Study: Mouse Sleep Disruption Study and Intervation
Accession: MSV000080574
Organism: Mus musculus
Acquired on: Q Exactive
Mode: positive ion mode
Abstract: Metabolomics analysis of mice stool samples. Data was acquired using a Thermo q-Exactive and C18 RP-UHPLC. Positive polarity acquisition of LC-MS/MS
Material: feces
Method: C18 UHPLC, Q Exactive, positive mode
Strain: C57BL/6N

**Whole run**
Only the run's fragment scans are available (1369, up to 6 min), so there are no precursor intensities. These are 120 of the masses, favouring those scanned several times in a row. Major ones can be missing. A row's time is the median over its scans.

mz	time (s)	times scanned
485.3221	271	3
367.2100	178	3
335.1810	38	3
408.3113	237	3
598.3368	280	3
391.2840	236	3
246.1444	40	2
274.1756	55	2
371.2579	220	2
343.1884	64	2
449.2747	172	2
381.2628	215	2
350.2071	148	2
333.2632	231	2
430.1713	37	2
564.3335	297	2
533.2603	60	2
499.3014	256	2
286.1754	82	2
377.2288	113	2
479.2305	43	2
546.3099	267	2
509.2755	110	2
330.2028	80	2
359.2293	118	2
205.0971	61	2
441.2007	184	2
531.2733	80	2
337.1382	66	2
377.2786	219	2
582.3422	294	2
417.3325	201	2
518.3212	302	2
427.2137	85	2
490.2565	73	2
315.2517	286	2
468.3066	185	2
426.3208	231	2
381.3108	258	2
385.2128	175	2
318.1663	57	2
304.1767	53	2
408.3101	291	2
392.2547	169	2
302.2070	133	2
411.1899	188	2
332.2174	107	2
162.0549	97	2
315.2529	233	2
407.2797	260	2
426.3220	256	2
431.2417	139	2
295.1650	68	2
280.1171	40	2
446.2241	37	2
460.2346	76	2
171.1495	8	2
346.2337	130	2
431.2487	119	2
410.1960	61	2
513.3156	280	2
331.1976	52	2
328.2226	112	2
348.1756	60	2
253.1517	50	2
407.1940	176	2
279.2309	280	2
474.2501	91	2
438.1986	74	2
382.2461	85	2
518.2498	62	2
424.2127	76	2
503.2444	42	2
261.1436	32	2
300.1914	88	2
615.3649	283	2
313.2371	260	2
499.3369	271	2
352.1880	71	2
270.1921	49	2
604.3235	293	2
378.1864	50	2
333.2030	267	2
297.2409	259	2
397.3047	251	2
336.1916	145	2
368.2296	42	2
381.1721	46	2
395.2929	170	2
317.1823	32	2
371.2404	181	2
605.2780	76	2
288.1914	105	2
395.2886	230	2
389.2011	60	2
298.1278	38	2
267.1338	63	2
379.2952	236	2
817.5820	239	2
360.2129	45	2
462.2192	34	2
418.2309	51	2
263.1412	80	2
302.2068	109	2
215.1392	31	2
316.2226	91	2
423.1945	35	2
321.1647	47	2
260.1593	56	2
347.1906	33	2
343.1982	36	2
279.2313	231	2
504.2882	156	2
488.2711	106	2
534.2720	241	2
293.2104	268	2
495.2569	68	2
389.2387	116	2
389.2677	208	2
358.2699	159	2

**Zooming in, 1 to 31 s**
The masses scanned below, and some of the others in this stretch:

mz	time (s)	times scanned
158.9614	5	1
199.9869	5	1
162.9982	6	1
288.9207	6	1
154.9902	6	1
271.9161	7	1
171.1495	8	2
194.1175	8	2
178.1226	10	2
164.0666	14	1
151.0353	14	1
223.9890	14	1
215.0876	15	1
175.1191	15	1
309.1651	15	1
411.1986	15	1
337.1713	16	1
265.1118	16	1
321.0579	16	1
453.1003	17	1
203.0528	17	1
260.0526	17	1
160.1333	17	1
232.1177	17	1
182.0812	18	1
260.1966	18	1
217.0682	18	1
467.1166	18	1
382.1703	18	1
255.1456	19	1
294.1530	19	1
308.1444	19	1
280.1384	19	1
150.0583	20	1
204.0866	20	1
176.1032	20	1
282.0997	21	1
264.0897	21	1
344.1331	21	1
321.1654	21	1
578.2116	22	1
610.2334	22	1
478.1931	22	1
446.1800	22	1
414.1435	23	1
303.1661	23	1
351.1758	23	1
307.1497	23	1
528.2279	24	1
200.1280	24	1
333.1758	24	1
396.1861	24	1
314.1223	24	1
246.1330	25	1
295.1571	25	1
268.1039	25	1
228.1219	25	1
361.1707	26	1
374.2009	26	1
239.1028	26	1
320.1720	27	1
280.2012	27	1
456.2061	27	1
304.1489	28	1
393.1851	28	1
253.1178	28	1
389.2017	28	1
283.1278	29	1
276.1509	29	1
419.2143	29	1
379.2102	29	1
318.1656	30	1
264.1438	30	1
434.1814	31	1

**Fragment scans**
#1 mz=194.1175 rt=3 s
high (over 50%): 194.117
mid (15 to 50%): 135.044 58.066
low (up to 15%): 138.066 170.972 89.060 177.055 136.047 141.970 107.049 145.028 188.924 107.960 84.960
Likely formula C11H15NO2 ([M+H]+, ion C11H16NO2+). This scan alone may not settle the call.
Fragment ions:
58.066 C3H8N+
107.049 C7H7O+
135.044 C8H7O2+
194.117 C11H16NO2+ (precursor)

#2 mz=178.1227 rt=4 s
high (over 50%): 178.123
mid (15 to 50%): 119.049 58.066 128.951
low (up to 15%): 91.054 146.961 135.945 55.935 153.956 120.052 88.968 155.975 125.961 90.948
Likely trimethyl(phenacyl)azanium, C[N+](C)(C)CC(=O)c1ccccc1 (C11H16NO, [M]+).
Fragment ions:
58.066 C3H8N+ dimethyliminium
91.054 C7H7+
119.049 C8H7O+ (piece *CC(=O)c1ccccc1)
178.123 C11H16NO+ (precursor)
Chance of each structure for C11H16NO [M]+:
trimethyl(phenacyl)azanium, C[N+](C)(C)CC(=O)c1ccccc1 (0.76)
not listed (0.24)

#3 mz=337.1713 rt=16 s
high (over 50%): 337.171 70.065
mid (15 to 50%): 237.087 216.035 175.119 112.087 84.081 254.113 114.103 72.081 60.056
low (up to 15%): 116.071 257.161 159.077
Likely formula C12H24N4O7 ([M+H]+, ion C12H25N4O7+).
Fragment ions:
70.065 C4H8N+
72.081 C4H10N+
84.081 C5H10N+
112.087 C5H10N3+
114.103 C5H12N3+
116.071 C5H10NO2+
159.077 C6H11N2O3+
175.119 C6H15N4O2+
237.087 C11H13N2O4+
254.113 C11H16N3O4+
257.161 C11H21N4O3+
337.171 C12H25N4O7+ (precursor)

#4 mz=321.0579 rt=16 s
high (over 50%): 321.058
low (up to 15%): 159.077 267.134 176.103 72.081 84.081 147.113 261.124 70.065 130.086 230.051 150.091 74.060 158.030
By mass alone: 84.081 C5H10N+, 74.060 C3H8NO+, 72.081 C4H10N+, 70.065 C4H8N+. Commonly read as 84.081 (lysine or pipecolate immonium), 70.065 (proline immonium), though other structures fit. No formula scored well. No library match.

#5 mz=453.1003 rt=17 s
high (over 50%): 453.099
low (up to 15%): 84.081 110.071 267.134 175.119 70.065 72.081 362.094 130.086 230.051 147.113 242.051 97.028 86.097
By mass alone: 147.113 C6H15N2O2+, 86.097 C5H12N+, 84.081 C5H10N+, 72.081 C4H10N+, 70.065 C4H8N+. Commonly read as 86.097 (leucine or isoleucine immonium), 84.081 (lysine or pipecolate immonium), 70.065 (proline immonium), though other structures fit. Tentative formulas, best first: C14H22N4O11P+, score 0.11. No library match.

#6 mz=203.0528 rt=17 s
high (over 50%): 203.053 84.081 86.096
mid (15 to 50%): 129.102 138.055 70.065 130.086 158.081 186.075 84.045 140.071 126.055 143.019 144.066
By mass alone: 84.045 C4H6NO+. Commonly read as 84.045 (glutamate or glutamine fragment), though other structures fit. No formula scored well. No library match.

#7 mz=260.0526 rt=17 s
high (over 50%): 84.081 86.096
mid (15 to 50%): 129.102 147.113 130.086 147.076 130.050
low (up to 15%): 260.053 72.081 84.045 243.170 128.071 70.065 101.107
Tentative composition C6H15NO8P+. The call may need more than this one scan.
Fragment ions:
70.065 C4H8N+
72.081 C4H10N+
84.045 C4H6NO+
84.081 C5H10N+
86.096 C5H12N+
128.071 C6H10NO2+
130.050 C5H8NO3+
130.086 C6H12NO2+
260.053 C6H15NO8P+ (precursor)
Chance of each structure for C6H14NO8P [M+H]+:
glycero-3-phosphoserine, NC(COP(=O)(O)OCC(O)CO)C(=O)O (0.39)
not listed (0.61)

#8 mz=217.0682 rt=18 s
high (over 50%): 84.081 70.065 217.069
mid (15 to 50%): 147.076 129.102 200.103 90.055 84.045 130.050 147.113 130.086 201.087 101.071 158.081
By mass alone: 101.071 C4H9N2O+, 84.045 C4H6NO+, 70.065 C4H8N+. Commonly read as 84.045 (glutamate or glutamine fragment), 70.065 (proline immonium), though other structures fit. No formula scored well. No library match.

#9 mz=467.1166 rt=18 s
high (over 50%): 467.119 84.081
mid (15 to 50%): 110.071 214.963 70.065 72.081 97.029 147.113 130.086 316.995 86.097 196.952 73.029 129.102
By mass alone: 147.113 C6H15N2O2+, 86.097 C5H12N+, 84.081 C5H10N+, 73.029 C3H5O2+, 72.081 C4H10N+, 70.065 C4H8N+. Commonly read as 86.097 (leucine or isoleucine immonium), 84.081 (lysine or pipecolate immonium), 70.065 (proline immonium), though other structures fit. No formula scored well. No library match.

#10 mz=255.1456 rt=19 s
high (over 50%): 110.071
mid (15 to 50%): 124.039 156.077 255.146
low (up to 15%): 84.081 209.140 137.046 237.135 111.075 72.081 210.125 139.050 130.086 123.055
[M+H]+ of C11H18N4O3; a weak lead is histidyl-dl-valine, CC(C)C(NC(=O)C(N)Cc1cnc[nH]1)C(=O)O or something close to it.
Fragment ions:
72.081 C4H10N+
84.081 C5H10N+
110.071 C5H8N3+
123.055 C6H7N2O+
124.039 C6H6NO2+
130.086 C6H12NO2+
137.046 C5H5N4O+
139.050 C6H7N2O2+
156.077 C6H10N3O2+
209.140 C10H17N4O+
210.125 C10H16N3O2+
237.135 C11H17N4O2+
255.146 C11H19N4O3+ (precursor)

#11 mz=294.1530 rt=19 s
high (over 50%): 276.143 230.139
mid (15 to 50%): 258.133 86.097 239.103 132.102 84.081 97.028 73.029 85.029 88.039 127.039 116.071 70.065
Tentative composition C12H24NO7+.
Fragment ions:
70.065 C4H8N+
73.029 C3H5O2+
84.081 C5H10N+
85.029 C4H5O2+
86.097 C5H12N+
88.039 C3H6NO2+
97.028 C5H5O2+
116.071 C5H10NO2+
127.039 C6H7O3+
132.102 C6H14NO2+
230.139 C11H20NO4+
258.133 C12H20NO5+
276.143 C12H22NO6+

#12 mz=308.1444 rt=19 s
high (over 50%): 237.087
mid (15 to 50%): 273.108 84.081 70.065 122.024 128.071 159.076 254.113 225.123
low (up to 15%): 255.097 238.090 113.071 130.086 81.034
Neutral losses: H2O + NH3 to 273.108, 3 H2O to 254.113. By mass alone: 113.071 C5H9N2O+, 84.081 C5H10N+, 70.065 C4H8N+. Commonly read as 84.081 (lysine or pipecolate immonium), 70.065 (proline immonium), though other structures fit. No formula scored well. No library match.

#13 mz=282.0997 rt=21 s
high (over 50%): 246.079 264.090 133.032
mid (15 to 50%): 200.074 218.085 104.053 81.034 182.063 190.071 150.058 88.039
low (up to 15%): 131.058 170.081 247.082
Likely formula C10H19NO6S ([M+H]+, ion C10H20NO6S+).
Fragment ions:
81.034 C5H5O+
88.039 C3H6NO2+
104.053 C4H10NS+
133.032 C5H9O2S+
150.058 C5H12NO2S+
170.081 C8H12NO3+
182.063 C9H12NOS+
190.071 C7H12NO5+
200.074 C9H14NO2S+
218.085 C9H16NO3S+
246.079 C10H16NO4S+
264.090 C10H18NO5S+
Chance of each structure for C10H19NO6S [M+H]+:
CSCCC(NCC(=O)C(O)C(O)CO)C(=O)O (0.12)
not listed (0.88)

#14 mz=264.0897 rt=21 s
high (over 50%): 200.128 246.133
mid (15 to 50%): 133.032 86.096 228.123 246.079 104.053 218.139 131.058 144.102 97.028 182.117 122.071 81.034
Elutes with scan 13, and together they fit one molecule, C10H19NO6S, as [M+H]+ there and [M+H-H2O]+ here. From this scan alone: Neutral losses: H2O to 246.079. By mass alone: 86.096 C5H12N+. Commonly read as 86.096 (leucine or isoleucine immonium), though other structures fit. No formula scored well. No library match.

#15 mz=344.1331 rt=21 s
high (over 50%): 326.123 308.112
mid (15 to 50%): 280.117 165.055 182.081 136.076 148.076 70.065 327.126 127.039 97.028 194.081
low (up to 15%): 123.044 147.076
Likely formula C15H21NO8 ([M+H]+, ion C15H22NO8+).
Fragment ions:
70.065 C4H8N+
97.028 C5H5O2+
123.044 C7H7O2+
127.039 C6H7O3+
136.076 C8H10NO+
148.076 C9H10NO+
165.055 C9H9O3+
182.081 C9H12NO3+
194.081 C10H12NO3+
280.117 C14H18NO5+
308.112 C15H18NO6+
326.123 C15H20NO7+
Chance of each structure for C15H21NO8 [M+H]+:
N-(1-deoxy-fructopyranos-1-yl)-tyrosine betaine, O=C(O)C(Cc1ccc(O)cc1)NCC1(O)OCC(O)C(O)C1O (0.18)
N-Fructosyl tyrosine, O=C(O)C(Cc1ccc(O)cc1)NCC1(O)OC(CO)C(O)C1O (0.17)
O=C(O)C(Cc1ccc(O)cc1)NCC(=O)C(O)C(O)C(O)CO (0.03)
not listed (0.62)

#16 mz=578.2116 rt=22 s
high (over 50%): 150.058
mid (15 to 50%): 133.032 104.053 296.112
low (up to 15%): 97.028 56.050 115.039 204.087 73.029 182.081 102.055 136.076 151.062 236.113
By mass alone: 115.039 C5H7O3+, 102.055 C4H8NO2+, 73.029 C3H5O2+, 56.050 C3H6N+. No formula scored well. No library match.

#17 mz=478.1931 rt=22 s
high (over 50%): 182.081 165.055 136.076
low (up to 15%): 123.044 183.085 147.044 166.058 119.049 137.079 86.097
Tentative composition C20H32NO12+.
Fragment ions:
86.097 C5H12N+
119.049 C8H7O+
123.044 C7H7O2+
136.076 C8H10NO+
147.044 C9H7O2+
165.055 C9H9O3+
182.081 C9H12NO3+

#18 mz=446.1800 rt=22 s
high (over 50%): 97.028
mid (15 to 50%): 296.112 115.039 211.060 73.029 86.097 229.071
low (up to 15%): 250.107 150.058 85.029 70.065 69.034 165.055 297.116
Tentative formulas, best first: C23H28NO8+, score 0.65. If C23H28NO8+: peaks explained: 296.112 C14H18NO6+, 250.107 C13H16NO4+, 229.071 C10H13O6+, 211.060 C10H11O5+, 165.055 C9H9O3+, 115.039 C5H7O3+, 97.028 C5H5O2+, 85.029 C4H5O2+, 73.029 C3H5O2+, 69.034 C4H5O+. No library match.

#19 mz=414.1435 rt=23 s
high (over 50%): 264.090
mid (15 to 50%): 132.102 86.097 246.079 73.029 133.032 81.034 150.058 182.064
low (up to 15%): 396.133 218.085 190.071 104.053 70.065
Neutral losses: H2O to 396.133. By mass alone: 86.097 C5H12N+, 73.029 C3H5O2+, 70.065 C4H8N+. Commonly read as 86.097 (leucine or isoleucine immonium), though other structures fit. No formula scored well. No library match.

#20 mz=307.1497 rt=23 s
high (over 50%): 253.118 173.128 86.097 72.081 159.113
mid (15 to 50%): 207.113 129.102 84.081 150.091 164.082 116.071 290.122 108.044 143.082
Likely formula C12H22N2O7 ([M+H]+, ion C12H23N2O7+).
Fragment ions:
72.081 C4H10N+
84.081 C5H10N+
86.097 C5H12N+
108.044 C6H6NO+
116.071 C5H10NO2+
143.082 C6H11N2O2+
150.091 C9H12NO+
159.113 C7H15N2O2+
173.128 C8H17N2O2+
207.113 C11H15N2O2+
253.118 C12H17N2O4+
290.122 C12H20NO7+

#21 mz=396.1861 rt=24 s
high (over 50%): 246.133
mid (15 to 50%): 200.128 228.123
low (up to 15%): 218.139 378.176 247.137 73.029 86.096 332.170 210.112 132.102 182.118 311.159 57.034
Likely formula C15H27N5O6 ([M+Na]+, ion C15H27N5NaO6+). Another ion of the same compound would help confirm this.
Fragment ions:
57.034 C3H5O+
73.029 C3H5O2+
86.096 C5H12N+
132.102 C6H14NO2+
182.118 C10H16NO2+
200.128 C10H18NO3+
210.112 C11H16NO3+
332.170 C14H23N5NaO3+
378.176 C15H25N5NaO5+

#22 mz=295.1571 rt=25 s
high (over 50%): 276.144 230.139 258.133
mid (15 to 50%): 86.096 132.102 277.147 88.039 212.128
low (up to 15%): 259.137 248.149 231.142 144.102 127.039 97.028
Likely formula C12H23NO7 ([M+H]+, ion C12H24NO7+). What was isolated is the M+1 isotope of that ion.

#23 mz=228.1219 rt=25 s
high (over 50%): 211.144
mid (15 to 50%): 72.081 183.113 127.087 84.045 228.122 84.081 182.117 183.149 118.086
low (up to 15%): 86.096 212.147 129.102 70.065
Tentative composition C11H18NO4+.

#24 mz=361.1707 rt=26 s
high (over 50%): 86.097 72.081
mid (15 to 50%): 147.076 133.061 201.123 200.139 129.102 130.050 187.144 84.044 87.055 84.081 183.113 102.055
Likely formula C14H24N4O7 ([M+H]+, ion C14H25N4O7+).
Fragment ions:
72.081 C4H10N+
84.044 C4H6NO+
84.081 C5H10N+
86.097 C5H12N+
87.055 C3H7N2O+
102.055 C4H8NO2+
130.050 C5H8NO3+
133.061 C4H9N2O3+
147.076 C5H11N2O3+
183.113 C9H15N2O2+
187.144 C9H19N2O2+
200.139 C9H18N3O2+
201.123 C9H17N2O3+
Chance of each structure for C14H24N4O7 [M+H]+:
Glu-Val-Asn, CC(C)C(NC(=O)C(N)CCC(=O)O)C(=O)NC(CC(N)=O)C(=O)O (0.09)
Glu-Asn-Val, CC(C)C(NC(=O)C(CC(N)=O)NC(=O)C(N)CCC(=O)O)C(=O)O (0.03)
not listed (0.88)

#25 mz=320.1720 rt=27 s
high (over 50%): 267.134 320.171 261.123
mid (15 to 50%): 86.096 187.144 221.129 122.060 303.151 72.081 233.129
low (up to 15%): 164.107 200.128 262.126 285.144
Tentative composition C15H22N5O3+. The call may need more than this one scan.
Fragment ions:
72.081 C4H10N+
86.096 C5H12N+
122.060 C7H8NO+
164.107 C10H14NO+
187.144 C9H19N2O2+
200.128 C10H18NO3+
221.129 C12H17N2O2+
233.129 C13H17N2O2+
261.123 C14H17N2O3+
267.134 C11H17N5O3+•
320.171 C15H22N5O3+ (precursor)
Chance of each structure for C15H21N5O3 [M+H]+:
N=C(N)NCCCC1NC(=O)C(Cc2ccc(O)cc2)NC1=O (0.32)
not listed (0.68)

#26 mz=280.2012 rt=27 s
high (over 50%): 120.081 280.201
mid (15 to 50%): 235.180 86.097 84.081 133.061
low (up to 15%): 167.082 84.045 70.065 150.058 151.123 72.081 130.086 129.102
Neutral losses: CH3NO to 235.180. By mass alone: 151.123 C9H15N2+, 86.097 C5H12N+, 84.081 C5H10N+, 84.045 C4H6NO+, 72.081 C4H10N+, 70.065 C4H8N+. Commonly read as 86.097 (leucine or isoleucine immonium), 84.081 (lysine or pipecolate immonium), though other structures fit. Tentative formulas, best first: C15H26N3O2+, score 0.10. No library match.

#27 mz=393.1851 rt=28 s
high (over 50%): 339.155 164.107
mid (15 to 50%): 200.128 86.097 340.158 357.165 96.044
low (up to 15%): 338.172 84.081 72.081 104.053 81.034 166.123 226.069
Likely formula C16H28N2O9 ([M+H]+, ion C16H29N2O9+).
Fragment ions:
72.081 C4H10N+
81.034 C5H5O+
84.081 C5H10N+
86.097 C5H12N+
96.044 C5H6NO+
164.107 C10H14NO+
166.123 C10H16NO+
200.128 C10H18NO3+
339.155 C16H23N2O6+
357.165 C16H25N2O7+

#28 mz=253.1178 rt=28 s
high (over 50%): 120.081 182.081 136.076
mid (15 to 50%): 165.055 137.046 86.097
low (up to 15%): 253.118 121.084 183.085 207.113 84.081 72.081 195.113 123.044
[M+H]+ of C12H16N2O4; a weak lead is H-Phe-Ser-OH, NC(Cc1ccccc1)C(=O)NC(CO)C(=O)O or something close to it. Class: Carboxylic acids and derivatives.
Fragment ions:
72.081 C4H10N+
84.081 C5H10N+
86.097 C5H12N+
123.044 C7H7O2+
136.076 C8H10NO+
165.055 C9H9O3+
182.081 C9H12NO3+
195.113 C10H15N2O2+
207.113 C11H15N2O2+
253.118 C12H17N2O4+ (precursor)
Chance of each structure for C12H16N2O4 [M+H]+:
H-Phe-Ser-OH, NC(Cc1ccccc1)C(=O)NC(CO)C(=O)O (0.40)
CC(N)C(=O)NC(Cc1ccc(O)cc1)C(=O)O (0.07)
not listed (0.53)

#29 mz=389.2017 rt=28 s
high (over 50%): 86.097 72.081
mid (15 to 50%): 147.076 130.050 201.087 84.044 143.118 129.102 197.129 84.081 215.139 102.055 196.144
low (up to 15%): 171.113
[M+H]+ of C16H28N4O7; a weak lead is Gln-Leu-Glu, CC(C)CC(NC(=O)C(N)CCC(N)=O)C(=O)NC(CCC(=O)O)C(=O)O or something close to it. This scan alone may not settle the call.
Fragment ions:
72.081 C4H10N+
84.044 C4H6NO+
84.081 C5H10N+
86.097 C5H12N+
102.055 C4H8NO2+
130.050 C5H8NO3+
143.118 C7H15N2O+
147.076 C5H11N2O3+
171.113 C8H15N2O2+
196.144 C10H18N3O+
197.129 C10H17N2O2+
201.087 C8H13N2O4+
215.139 C10H19N2O3+
Chance of each structure for C16H28N4O7 [M+H]+:
Gln-Leu-Glu, CC(C)CC(NC(=O)C(N)CCC(N)=O)C(=O)NC(CCC(=O)O)C(=O)O (0.33)
Gln-Ile-Glu, CCC(C)C(NC(=O)C(N)CCC(N)=O)C(=O)NC(CCC(=O)O)C(=O)O (0.03)
not listed (0.64)

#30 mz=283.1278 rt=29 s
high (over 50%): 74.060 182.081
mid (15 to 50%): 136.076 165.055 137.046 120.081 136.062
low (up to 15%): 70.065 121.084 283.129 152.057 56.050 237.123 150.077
[M+H]+ of C13H18N2O5; probably Thr-Tyr, CC(O)C(N)C(=O)NC(Cc1ccc(O)cc1)C(=O)O or a near isomer.
Fragment ions:
56.050 C3H6N+
70.065 C4H8N+
74.060 C3H8NO+
136.076 C8H10NO+
165.055 C9H9O3+
182.081 C9H12NO3+
237.123 C12H17N2O3+
283.129 C13H19N2O5+ (precursor)

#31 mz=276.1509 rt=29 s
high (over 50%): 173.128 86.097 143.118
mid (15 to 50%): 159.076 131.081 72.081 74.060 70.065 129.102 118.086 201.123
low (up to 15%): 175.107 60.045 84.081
By mass alone: 86.097 C5H12N+, 84.081 C5H10N+, 74.060 C3H8NO+, 72.081 C4H10N+, 70.065 C4H8N+, 60.045 C2H6NO+. Commonly read as 86.097 (leucine or isoleucine immonium), 70.065 (proline immonium), though other structures fit. No formula scored well. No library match.

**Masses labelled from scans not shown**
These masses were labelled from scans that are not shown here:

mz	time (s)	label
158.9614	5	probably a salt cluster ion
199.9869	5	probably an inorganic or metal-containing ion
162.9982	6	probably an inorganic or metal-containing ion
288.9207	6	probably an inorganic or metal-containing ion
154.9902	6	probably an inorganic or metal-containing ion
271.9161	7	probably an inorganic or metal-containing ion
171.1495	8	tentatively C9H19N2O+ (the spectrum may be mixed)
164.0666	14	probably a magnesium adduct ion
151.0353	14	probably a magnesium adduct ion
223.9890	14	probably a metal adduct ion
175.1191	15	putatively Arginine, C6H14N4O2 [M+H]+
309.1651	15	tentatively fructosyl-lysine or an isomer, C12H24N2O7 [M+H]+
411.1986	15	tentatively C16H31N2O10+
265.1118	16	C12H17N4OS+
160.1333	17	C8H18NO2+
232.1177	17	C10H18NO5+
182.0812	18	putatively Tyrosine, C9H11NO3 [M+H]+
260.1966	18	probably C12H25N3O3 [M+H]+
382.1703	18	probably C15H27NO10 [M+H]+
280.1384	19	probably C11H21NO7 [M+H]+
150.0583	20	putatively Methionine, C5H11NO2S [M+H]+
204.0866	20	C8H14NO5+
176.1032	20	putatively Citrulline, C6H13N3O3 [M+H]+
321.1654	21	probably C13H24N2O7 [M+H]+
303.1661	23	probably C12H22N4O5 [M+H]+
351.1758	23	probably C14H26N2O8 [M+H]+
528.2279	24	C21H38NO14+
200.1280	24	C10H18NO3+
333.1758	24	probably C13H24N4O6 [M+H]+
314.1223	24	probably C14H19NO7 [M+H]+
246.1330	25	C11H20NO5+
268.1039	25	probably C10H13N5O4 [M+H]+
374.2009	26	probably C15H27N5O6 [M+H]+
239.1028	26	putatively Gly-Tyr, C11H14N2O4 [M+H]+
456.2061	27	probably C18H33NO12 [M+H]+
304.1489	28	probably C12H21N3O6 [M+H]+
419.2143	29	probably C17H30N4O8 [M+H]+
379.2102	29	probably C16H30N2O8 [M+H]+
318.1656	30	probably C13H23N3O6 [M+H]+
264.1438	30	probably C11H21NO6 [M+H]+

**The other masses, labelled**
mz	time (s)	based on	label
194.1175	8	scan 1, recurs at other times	probably C11H15NO2 [M+H]+ (perhaps background, or a peak's tail)
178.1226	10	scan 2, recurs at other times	likely trimethyl(phenacyl)azanium, C11H16NO [M]+ (perhaps background, or a peak's tail)
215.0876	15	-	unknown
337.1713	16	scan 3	probably C12H24N4O7 [M+H]+
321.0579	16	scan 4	unknown
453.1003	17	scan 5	unknown
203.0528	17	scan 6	unknown
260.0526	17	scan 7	tentatively C6H15NO8P+
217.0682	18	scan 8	unknown
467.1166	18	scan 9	unknown
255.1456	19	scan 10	tentatively histidyl-dl-valine or an isomer, C11H18N4O3 [M+H]+
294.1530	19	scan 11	tentatively C12H24NO7+
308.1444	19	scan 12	unknown
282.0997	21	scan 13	probably C10H19NO6S [M+H]+
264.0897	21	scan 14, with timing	probably [M+H-H2O]+ of the molecule that gives 282.0997 (C10H19NO6S)
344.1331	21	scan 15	probably C15H21NO8 [M+H]+
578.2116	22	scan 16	unknown
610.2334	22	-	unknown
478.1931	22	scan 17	tentatively C20H32NO12+
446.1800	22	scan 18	unknown
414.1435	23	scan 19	unknown
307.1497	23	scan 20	probably C12H22N2O7 [M+H]+
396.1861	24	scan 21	probably C15H27N5O6 [M+Na]+
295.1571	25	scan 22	perhaps an isotope peak of C12H24NO7+
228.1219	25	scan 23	tentatively C11H18NO4+
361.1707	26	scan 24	probably C14H24N4O7 [M+H]+
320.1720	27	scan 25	tentatively C15H22N5O3+
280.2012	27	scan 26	unknown
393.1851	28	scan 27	probably C16H28N2O9 [M+H]+
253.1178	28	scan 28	tentatively H-Phe-Ser-OH or an isomer, C12H16N2O4 [M+H]+
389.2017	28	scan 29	tentatively Gln-Leu-Glu or an isomer, C16H28N4O7 [M+H]+
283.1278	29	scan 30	likely Thr-Tyr or an isomer, C13H18N2O5 [M+H]+
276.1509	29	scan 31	unknown
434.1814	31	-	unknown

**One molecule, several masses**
- At 21 s, 2 masses probably come from one molecule, C10H19NO6S: 282.0997 [M+H]+ and 264.0897 [M+H-H2O]+.